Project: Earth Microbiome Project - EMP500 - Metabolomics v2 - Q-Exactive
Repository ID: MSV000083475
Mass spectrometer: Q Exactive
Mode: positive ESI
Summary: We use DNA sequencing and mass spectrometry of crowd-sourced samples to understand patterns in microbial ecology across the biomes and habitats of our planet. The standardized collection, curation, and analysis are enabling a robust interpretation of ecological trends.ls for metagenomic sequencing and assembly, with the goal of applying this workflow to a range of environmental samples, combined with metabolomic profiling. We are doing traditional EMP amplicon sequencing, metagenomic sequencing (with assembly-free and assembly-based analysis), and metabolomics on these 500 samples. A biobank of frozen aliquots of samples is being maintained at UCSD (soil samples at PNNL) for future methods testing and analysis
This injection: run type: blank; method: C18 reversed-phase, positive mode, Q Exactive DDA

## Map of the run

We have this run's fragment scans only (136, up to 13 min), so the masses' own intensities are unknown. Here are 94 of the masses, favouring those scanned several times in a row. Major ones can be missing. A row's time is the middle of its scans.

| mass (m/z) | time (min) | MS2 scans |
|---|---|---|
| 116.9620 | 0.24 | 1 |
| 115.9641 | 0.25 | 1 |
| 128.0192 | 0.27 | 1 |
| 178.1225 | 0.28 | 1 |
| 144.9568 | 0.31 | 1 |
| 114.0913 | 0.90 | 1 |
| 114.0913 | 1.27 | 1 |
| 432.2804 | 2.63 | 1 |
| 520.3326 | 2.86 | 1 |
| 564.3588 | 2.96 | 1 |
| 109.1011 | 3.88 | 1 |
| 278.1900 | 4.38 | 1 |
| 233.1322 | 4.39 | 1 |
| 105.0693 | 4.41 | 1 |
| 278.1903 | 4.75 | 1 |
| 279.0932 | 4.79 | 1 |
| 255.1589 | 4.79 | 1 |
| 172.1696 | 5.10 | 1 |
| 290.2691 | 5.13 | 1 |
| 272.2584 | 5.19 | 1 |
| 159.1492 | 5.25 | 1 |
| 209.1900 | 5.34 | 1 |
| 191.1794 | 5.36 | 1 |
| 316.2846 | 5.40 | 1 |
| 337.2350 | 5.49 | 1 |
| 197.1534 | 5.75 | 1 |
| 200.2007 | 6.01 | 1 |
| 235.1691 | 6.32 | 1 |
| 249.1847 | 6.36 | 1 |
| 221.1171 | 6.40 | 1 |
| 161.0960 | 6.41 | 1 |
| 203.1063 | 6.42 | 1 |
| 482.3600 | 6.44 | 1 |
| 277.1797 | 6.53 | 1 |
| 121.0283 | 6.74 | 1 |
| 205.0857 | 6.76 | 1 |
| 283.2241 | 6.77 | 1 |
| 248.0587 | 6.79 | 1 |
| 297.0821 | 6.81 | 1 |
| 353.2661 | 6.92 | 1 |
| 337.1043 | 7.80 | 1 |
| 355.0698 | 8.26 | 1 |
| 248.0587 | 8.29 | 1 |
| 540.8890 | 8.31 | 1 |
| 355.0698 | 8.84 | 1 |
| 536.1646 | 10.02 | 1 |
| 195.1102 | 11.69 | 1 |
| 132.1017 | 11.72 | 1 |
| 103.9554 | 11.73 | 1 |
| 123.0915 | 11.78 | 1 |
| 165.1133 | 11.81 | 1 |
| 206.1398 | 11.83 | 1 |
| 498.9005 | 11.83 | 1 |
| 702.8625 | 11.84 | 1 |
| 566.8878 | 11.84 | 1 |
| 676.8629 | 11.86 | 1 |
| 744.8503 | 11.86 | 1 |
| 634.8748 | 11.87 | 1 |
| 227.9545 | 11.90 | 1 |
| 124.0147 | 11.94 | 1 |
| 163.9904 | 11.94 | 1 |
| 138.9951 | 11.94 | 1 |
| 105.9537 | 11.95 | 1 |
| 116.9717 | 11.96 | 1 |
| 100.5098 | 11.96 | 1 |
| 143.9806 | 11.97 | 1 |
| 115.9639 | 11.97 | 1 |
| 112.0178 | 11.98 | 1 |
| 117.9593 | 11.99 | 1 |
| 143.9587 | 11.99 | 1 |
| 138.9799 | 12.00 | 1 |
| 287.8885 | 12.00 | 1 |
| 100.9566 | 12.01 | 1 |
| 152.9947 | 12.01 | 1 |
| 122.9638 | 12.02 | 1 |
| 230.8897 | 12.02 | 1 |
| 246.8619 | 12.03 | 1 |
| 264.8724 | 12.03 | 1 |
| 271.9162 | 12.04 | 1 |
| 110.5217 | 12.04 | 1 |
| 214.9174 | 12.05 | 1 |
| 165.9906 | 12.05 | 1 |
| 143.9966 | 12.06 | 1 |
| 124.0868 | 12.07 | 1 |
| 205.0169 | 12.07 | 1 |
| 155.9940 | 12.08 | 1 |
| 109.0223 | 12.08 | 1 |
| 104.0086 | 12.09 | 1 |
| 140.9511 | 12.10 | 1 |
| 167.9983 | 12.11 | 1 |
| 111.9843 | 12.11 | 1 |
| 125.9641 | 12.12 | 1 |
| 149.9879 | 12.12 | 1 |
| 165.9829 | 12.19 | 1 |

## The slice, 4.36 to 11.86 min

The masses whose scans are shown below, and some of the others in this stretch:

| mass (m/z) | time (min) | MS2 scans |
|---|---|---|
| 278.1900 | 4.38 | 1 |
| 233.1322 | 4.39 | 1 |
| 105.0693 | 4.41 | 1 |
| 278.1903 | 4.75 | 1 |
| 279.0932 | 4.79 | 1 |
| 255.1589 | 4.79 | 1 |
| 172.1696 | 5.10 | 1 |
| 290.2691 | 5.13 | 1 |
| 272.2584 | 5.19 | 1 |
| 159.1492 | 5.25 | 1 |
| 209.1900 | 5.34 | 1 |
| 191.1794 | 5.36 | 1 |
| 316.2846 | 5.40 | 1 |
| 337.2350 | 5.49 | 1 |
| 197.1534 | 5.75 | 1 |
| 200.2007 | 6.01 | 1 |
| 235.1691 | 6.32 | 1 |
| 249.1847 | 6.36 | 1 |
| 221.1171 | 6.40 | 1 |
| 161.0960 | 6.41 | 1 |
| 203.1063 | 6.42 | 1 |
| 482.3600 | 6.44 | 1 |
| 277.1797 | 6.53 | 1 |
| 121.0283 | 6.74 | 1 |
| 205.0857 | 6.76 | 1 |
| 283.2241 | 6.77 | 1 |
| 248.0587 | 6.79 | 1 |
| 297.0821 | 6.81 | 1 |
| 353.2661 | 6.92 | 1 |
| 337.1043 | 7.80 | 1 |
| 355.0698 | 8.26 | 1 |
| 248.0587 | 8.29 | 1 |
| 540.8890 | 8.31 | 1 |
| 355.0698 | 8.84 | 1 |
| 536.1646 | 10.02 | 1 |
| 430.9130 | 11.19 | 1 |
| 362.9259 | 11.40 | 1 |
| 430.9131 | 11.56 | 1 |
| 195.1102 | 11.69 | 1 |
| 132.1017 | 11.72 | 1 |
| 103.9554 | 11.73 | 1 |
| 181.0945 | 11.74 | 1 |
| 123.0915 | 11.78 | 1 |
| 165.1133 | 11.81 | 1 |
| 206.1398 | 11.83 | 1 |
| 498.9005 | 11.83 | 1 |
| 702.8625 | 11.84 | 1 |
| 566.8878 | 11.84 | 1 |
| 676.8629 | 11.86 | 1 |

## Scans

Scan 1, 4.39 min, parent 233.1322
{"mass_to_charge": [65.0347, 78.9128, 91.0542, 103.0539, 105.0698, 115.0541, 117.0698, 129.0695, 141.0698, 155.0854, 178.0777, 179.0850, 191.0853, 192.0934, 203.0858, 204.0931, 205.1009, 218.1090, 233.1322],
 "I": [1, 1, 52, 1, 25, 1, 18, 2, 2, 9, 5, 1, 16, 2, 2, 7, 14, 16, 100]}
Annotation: Ion formula C18H17+; adduct and structure open.
Peak assignments: 233.1322 C18H17+ precursor | 218.1090 C17H14+• | 205.1009 C16H13+ (C2H4 lost) | 204.0931 C16H12+• | 203.0858 C16H11+ (C2H6 lost) | 191.0853 C15H11+ (C3H6 lost) | 155.0854 C12H11+ (C6H6 lost) | 129.0695 C10H9+ (C8H8 lost) | 117.0698 C9H9+ (C9H8 lost) | 105.0698 C8H9+ (C10H8 lost) | 91.0542 C7H7+ (C11H10 lost)

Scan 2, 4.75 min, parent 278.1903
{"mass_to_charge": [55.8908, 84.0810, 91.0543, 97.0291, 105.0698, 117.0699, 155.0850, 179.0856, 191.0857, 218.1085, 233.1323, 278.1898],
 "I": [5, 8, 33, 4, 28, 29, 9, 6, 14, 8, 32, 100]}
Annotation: [M+H]+, C20H23N, c1ccc2c(c1)CCc1ccccc1C2=CCCN(C)C, Amitriptyline [level 2].
Peak assignments: 278.1898 C20H24N+ precursor | 233.1323 C18H17+ (C2H7N lost) | 218.1085 C17H14+• | 191.0857 C15H11+ (C5H13N lost) | 179.0856 C14H11+ (C6H13N lost) | 155.0850 C12H11+ (C8H13N lost) | 117.0699 C9H9+ (C11H15N lost) | 105.0698 C8H9+ (C12H15N lost) | 91.0543 C7H7+ benzyl/tropylium | 84.0810 C5H10N+ (C15H14 lost)

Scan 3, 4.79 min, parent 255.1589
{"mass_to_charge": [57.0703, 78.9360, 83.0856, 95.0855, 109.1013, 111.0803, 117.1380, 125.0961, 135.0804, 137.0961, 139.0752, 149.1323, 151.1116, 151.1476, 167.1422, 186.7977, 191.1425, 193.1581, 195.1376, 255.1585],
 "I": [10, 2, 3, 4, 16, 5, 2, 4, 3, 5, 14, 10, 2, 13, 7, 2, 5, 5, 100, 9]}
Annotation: C14H23O4+; most likely C14H22O4 as [M+H]+. No structure assigned.
Peak assignments: 255.1585 C14H23O4+ precursor | 195.1376 C12H19O2+ (C2H4O2 lost) | 193.1581 C13H21O+ (CH2O3 lost) | 191.1425 C13H19O+ (CH2O2 + H2O lost) | 167.1422 C11H19O+ (C3H4O3 lost) | 151.1476 C11H19+ (C3H4O4 lost) | 149.1323 C11H17+ (C3H6O4 lost) | 139.0752 C8H11O2+ (C6H12O2 lost) | 137.0961 C9H13O+ (C5H10O3 lost) | 125.0961 C8H13O+ (C6H10O3 lost) | 111.0803 C7H11O+ (C7H12O3 lost) | 109.1013 C8H13+ (C6H10O4 lost) | 57.0703 C4H9+ (C10H14O4 lost)

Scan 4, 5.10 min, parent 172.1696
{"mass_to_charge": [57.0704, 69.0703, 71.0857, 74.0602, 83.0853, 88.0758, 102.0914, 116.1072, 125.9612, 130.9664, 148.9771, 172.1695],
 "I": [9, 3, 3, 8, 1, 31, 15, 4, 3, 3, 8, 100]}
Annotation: C10H22NO+; most likely C10H21NO as [M+H]+. No structure assigned.
Peak assignments: 172.1695 C10H22NO+ precursor | 116.1072 C6H14NO+ (C4H8 lost) | 102.0914 C5H12NO+ (C5H10 lost) | 88.0758 C4H10NO+ (C6H12 lost) | 83.0853 C6H11+ (C4H11NO lost) | 74.0602 C3H8NO+ (C7H14 lost) | 71.0857 C5H11+ (C5H11NO lost) | 69.0703 C5H9+ (C5H13NO lost) | 57.0704 C4H9+ (C6H13NO lost)
Ranked candidates for C10H21NO [M+H]+: Decanamide, CCCCCCCCCC(N)=O 0.49 | other 0.51

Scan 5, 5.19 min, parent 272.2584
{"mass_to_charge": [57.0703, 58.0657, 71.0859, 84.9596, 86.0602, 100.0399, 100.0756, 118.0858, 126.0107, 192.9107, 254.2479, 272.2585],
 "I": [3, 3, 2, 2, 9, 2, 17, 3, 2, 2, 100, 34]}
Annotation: C16H34NO2+; most likely C16H33NO2 as [M+H]+. No structure assigned.
Peak assignments: 272.2585 C16H34NO2+ precursor | 254.2479 C16H32NO+ (H2O lost) | 100.0756 C5H10NO+ (C11H24O lost) | 86.0602 C4H8NO+ (C12H26O lost)
Ranked candidates for C16H33NO2 [M+H]+: CCCCCCCCCCCCN1CCOC(O)C1 (in silico) 0.11 | other 0.89

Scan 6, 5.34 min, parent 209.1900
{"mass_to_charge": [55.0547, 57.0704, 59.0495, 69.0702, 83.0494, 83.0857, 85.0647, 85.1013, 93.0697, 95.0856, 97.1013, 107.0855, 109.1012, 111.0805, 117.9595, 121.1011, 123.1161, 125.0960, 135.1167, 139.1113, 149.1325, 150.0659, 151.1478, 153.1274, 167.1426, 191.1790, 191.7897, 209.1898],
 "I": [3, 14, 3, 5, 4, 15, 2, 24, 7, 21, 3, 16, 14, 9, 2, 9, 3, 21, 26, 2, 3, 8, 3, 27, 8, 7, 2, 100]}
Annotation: Ion formula C14H25O+; adduct and structure open.
Peak assignments: 209.1898 C14H25O+ precursor | 191.1790 C14H23+ (H2O lost) | 167.1426 C11H19O+ (C3H6 lost) | 153.1274 C10H17O+ (C4H8 lost) | 151.1478 C11H19+ (C3H6O lost) | 149.1325 C11H17+ (C3H8O lost) | 139.1113 C9H15O+ (C5H10 lost) | 135.1167 C10H15+ (C4H10O lost) | 125.0960 C8H13O+ (C6H12 lost) | 123.1161 C9H15+ (C5H10O lost) | 121.1011 C9H13+ (C5H12O lost) | 111.0805 C7H11O+ (C7H14 lost) | 109.1012 C8H13+ (C6H12O lost) | 107.0855 C8H11+ (C6H14O lost) | 97.1013 C7H13+ (C7H12O lost) | 95.0856 C7H11+ (C7H14O lost) | 93.0697 C7H9+ (C7H16O lost) | 85.1013 C6H13+ (C8H12O lost) | 85.0647 C5H9O+ (C9H16 lost) | 83.0857 C6H11+ (C8H14O lost) | 83.0494 C5H7O+ (C9H18 lost) | 69.0702 C5H9+ (C9H16O lost) | 59.0495 C3H7O+ (C11H18 lost) | 57.0704 C4H9+ (C10H16O lost) | 55.0547 C4H7+ (C10H18O lost)

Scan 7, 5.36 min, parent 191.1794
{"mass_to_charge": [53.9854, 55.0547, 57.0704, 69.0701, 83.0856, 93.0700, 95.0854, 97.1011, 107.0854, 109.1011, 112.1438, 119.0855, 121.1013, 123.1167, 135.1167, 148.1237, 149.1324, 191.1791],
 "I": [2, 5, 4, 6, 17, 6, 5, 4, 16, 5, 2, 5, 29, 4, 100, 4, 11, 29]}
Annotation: Ion formula C14H23+; adduct and structure open.
Peak assignments: 191.1791 C14H23+ precursor | 149.1324 C11H17+ (C3H6 lost) | 135.1167 C10H15+ (C4H8 lost) | 121.1013 C9H13+ (C5H10 lost) | 119.0855 C9H11+ (C5H12 lost) | 109.1011 C8H13+ (C6H10 lost) | 107.0854 C8H11+ (C6H12 lost) | 97.1011 C7H13+ (C7H10 lost) | 95.0854 C7H11+ (C7H12 lost) | 93.0700 C7H9+ (C7H14 lost) | 83.0856 C6H11+ (C8H12 lost) | 69.0701 C5H9+ (C9H14 lost) | 55.0547 C4H7+ (C10H16 lost)

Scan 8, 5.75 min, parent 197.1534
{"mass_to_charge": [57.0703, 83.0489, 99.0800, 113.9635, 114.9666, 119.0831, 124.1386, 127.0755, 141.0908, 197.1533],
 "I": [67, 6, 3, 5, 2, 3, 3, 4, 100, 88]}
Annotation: C12H21O2+; most likely C12H20O2 as [M+H]+. No structure assigned.
Peak assignments: 197.1533 C12H21O2+ precursor | 141.0908 C8H13O2+ (C4H8 lost) | 83.0489 C5H7O+ (C7H14O lost) | 57.0703 C4H9+ (C8H12O2 lost)
Ranked candidates for C12H20O2 [M+H]+: 2-tert-butyl-5,5-dimethylcyclohexane-1,3-dione, CC1(C)CC(=O)C(C(C)(C)C)C(=O)C1 0.44 | 5,5-dimethyl-3-(2-methylpropoxy)cyclohex-2-en-1-one, CC(C)COC1=CC(=O)CC(C)(C)C1 0.06 | other 0.50

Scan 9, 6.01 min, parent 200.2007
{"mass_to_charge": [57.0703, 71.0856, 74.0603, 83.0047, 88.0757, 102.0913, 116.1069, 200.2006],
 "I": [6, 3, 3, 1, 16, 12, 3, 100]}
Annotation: C12H26NO+; most likely C12H25NO as [M+H]+. No structure assigned.
Peak assignments: 200.2006 C12H26NO+ precursor | 116.1069 C6H14NO+ (C6H12 lost) | 102.0913 C5H12NO+ (C7H14 lost) | 88.0757 C4H10NO+ (C8H16 lost) | 74.0603 C3H8NO+ (C9H18 lost) | 71.0856 C5H11+ (C7H15NO lost) | 57.0703 C4H9+ (C8H17NO lost)
Ranked candidates for C12H25NO [M+H]+: Dodecanamide, CCCCCCCCCCCC(N)=O 0.38 | N,N-Dimethyldecanamide, CCCCCCCCCC(=O)N(C)C 0.06 | other 0.56

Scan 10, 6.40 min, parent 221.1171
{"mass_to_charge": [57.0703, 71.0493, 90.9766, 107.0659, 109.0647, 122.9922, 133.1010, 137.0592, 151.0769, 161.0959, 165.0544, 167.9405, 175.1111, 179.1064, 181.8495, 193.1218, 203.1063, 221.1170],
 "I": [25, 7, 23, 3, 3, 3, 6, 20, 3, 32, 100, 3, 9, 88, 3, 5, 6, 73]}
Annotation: Ion formula C13H17O3+; adduct and structure open.
Peak assignments: 221.1170 C13H17O3+ precursor | 203.1063 C13H15O2+ (H2O lost) | 193.1218 C12H17O2+ (CO lost) | 179.1064 C11H15O2+ (C2H2O lost) | 175.1111 C12H15O+ (CH2O2 lost) | 165.0544 C9H9O3+ (C4H8 lost) | 161.0959 C11H13O+ (C2H4O2 lost) | 137.0592 C8H9O2+ (C5H8O lost) | 133.1010 C10H13+ (C3H4O3 lost) | 71.0493 C4H7O+ (C9H10O2 lost) | 57.0703 C4H9+ (C9H8O3 lost)

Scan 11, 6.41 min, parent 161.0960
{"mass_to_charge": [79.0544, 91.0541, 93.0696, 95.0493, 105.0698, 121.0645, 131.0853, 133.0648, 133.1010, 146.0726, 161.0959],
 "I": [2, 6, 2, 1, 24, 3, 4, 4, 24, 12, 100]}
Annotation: Ion formula C11H13O+; adduct and structure open.
Peak assignments: 161.0959 C11H13O+ precursor | 146.0726 C10H10O+• | 133.1010 C10H13+ (CO lost) | 133.0648 C9H9O+ (C2H4 lost) | 131.0853 C10H11+ (CH2O lost) | 121.0645 C8H9O+ (C3H4 lost) | 105.0698 C8H9+ (C3H4O lost) | 95.0493 C6H7O+ (C5H6 lost) | 93.0696 C7H9+ (C4H4O lost) | 91.0541 C7H7+ (C4H6O lost) | 79.0544 C6H7+ (C5H6O lost)

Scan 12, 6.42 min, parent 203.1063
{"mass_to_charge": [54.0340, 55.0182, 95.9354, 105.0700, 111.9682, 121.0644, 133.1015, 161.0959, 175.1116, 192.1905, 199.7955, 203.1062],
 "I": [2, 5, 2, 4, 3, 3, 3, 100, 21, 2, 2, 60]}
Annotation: Ion formula C13H15O2+; adduct and structure open.
Peak assignments: 203.1062 C13H15O2+ precursor | 175.1116 C12H15O+ (CO lost) | 161.0959 C11H13O+ (C2H2O lost) | 55.0182 C3H3O+ (C10H12O lost)

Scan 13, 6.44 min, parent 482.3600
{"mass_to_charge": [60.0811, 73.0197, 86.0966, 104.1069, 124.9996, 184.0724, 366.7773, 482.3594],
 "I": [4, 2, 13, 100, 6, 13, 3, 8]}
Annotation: [M+H]+ of LPC O-16:0, C24H52NO6P; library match, given at the level the spectrum supports.
Peak assignments: 482.3594 C24H53NO6P+ precursor | 184.0724 C5H15NO4P+ | 124.9996 C2H6O4P+ | 104.1069 C5H14NO+ | 86.0966 C5H12N+ | 60.0811 C3H10N+

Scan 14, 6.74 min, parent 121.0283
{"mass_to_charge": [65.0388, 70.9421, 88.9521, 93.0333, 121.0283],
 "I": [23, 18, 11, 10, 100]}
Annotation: Ion formula C7H5O2+; adduct and structure open.
Peak assignments: 121.0283 C7H5O2+ precursor | 93.0333 C6H5O+ (CO lost) | 65.0388 C5H5+ (C2O2 lost)

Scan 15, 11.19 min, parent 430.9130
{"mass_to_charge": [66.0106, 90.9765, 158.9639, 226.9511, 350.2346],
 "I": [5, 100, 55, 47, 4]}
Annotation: Likely salt cluster ion.

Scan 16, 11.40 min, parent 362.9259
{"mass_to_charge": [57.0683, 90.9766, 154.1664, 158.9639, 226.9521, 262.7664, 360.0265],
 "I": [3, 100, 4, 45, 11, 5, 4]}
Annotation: Likely salt cluster ion.

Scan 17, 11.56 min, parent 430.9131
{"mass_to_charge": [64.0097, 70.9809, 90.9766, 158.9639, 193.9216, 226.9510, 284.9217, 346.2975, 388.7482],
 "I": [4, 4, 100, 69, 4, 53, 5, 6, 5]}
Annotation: Likely salt cluster ion.

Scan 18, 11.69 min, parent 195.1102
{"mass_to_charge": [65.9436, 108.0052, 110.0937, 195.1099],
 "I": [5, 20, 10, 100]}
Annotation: C8H16N2NaO2+; most likely C8H16N2O2 as [M+Na]+. No structure assigned.
Peak assignments: 195.1099 C8H16N2NaO2+ precursor | 110.0937 C5H13NNa+ (C3H3NO2 lost) | 108.0052 C3H3NNaO2+ (C5H13N lost)

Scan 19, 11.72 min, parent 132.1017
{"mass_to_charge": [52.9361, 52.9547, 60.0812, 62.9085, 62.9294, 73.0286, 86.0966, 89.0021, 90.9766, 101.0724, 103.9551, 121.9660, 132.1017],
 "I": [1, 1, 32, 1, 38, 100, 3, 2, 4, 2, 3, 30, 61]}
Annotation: C6H14NO2+; most likely C6H14NO2 as [M]+. No structure assigned.
Peak assignments: 132.1017 C6H14NO2+ precursor | 73.0286 C3H5O2+ (C3H9N lost) | 60.0812 C3H10N+ (C3H4O2 lost)
Ranked candidates: 2-formyloxyethyl(trimethyl)azanium, C[N+](C)(C)CCOC=O as [M]+ 0.44 | Beta-alanine betaine, C[N+](C)(C)CCC(=O)[O-] as [M+H]+ 0.11 | other 0.45

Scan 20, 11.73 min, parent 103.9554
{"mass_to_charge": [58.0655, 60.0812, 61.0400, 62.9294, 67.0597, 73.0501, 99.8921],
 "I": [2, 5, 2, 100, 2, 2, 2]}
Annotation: Likely inorganic or metal-containing ion. This scan alone may not settle the call.

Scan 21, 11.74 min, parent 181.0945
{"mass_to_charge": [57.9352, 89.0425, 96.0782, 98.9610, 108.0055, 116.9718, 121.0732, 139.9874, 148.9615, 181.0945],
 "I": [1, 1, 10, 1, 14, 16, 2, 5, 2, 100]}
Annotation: C7H14N2NaO2+; most likely C7H14N2O2 as [M+Na]+. No structure assigned. This scan alone may not settle the call.
Peak assignments: 181.0945 C7H14N2NaO2+ precursor | 121.0732 C5H10N2Na+ (C2H4O2 lost) | 108.0055 C3H3NNaO2+ (C4H11N lost) | 96.0782 C4H11NNa+ (C3H3NO2 lost)

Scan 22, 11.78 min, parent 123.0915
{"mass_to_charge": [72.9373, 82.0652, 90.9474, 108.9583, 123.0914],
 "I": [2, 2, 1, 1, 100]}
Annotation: Ion formula C7H11N2+; adduct and structure open.

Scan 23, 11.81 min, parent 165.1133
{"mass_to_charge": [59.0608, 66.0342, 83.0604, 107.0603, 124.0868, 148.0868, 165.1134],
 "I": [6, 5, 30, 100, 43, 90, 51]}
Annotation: Ion formula C8H13N4+; adduct and structure open.
Peak assignments: 165.1134 C8H13N4+ precursor | 148.0868 C8H10N3+ (NH3 lost) | 124.0868 C6H10N3+ (C2H3N lost) | 107.0603 C6H7N2+ (C2H6N2 lost) | 83.0604 C4H7N2+ (C4H6N2 lost) | 66.0342 C4H4N+ (C4H9N3 lost) | 59.0608 C2H7N2+ (C6H6N2 lost)

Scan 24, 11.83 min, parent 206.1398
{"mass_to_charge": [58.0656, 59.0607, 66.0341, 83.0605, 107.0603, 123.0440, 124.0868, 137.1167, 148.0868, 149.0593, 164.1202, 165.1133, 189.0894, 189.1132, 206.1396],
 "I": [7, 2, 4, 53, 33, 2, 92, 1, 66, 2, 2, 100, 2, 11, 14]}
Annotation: Ion formula C10H16N5+; adduct and structure open.
Peak assignments: 206.1396 C10H16N5+ precursor | 189.1132 C10H13N4+ (NH3 lost) | 165.1133 C8H13N4+ (C2H3N lost) | 148.0868 C8H10N3+ (C2H6N2 lost) | 124.0868 C6H10N3+ (C4H6N2 lost) | 107.0603 C6H7N2+ (C4H9N3 lost) | 83.0605 C4H7N2+ (C6H9N3 lost) | 58.0656 C3H8N+ (C7H8N4 lost)

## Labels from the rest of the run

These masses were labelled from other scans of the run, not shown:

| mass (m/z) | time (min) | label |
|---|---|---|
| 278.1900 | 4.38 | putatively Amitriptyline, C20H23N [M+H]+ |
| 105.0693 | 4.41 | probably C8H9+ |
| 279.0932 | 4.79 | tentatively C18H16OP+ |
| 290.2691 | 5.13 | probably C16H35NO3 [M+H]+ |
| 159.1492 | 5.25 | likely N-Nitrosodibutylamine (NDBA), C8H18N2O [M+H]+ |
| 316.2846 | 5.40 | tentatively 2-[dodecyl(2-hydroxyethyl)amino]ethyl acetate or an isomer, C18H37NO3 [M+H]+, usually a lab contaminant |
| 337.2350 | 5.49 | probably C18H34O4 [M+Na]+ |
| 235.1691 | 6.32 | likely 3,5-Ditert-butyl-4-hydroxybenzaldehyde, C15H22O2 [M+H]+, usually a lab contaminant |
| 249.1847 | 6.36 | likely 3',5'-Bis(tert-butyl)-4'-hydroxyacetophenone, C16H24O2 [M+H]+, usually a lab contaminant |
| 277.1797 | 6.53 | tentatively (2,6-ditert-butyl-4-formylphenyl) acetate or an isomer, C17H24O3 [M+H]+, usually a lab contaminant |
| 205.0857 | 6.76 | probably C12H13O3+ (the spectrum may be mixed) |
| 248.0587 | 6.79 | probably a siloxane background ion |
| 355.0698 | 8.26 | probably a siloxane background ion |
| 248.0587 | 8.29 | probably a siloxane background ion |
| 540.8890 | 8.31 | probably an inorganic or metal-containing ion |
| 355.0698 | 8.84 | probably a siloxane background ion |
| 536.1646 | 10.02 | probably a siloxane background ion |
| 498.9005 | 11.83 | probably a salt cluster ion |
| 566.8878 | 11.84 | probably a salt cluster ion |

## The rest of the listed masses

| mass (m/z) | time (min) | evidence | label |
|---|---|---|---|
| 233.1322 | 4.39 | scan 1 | C18H17+ |
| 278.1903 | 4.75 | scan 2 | putatively Amitriptyline, C20H23N [M+H]+ |
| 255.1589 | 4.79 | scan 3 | probably C14H22O4 [M+H]+ |
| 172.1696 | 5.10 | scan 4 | probably C10H21NO [M+H]+ |
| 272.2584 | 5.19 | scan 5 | probably C16H33NO2 [M+H]+ |
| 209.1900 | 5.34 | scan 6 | C14H25O+ |
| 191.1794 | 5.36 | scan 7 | C14H23+ |
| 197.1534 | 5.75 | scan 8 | probably C12H20O2 [M+H]+ |
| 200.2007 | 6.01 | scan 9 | probably C12H25NO [M+H]+ |
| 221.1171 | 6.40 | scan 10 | C13H17O3+ |
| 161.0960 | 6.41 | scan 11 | C11H13O+ |
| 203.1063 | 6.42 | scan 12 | C13H15O2+ |
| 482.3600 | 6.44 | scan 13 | putatively LPC O-16:0, C24H52NO6P [M+H]+ |
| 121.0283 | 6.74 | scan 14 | C7H5O2+ |
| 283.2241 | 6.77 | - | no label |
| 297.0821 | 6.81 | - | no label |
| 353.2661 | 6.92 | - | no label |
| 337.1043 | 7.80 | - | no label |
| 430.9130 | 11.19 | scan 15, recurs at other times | probably a salt cluster ion (perhaps background, or a peak's tail) |
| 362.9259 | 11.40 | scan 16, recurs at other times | probably a salt cluster ion (perhaps background, or a peak's tail) |
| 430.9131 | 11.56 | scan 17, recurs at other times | probably a salt cluster ion (perhaps background, or a peak's tail) |
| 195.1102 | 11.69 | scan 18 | probably C8H16N2O2 [M+Na]+ |
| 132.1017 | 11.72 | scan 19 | probably C6H14NO2 [M]+ |
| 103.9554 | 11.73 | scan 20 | probably an inorganic or metal-containing ion |
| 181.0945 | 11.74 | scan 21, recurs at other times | probably C7H14N2O2 [M+Na]+ (perhaps background, or a peak's tail) |
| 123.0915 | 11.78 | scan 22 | probably C7H11N2+ |
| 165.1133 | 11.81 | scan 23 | C8H13N4+ |
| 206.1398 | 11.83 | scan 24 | C10H16N5+ |
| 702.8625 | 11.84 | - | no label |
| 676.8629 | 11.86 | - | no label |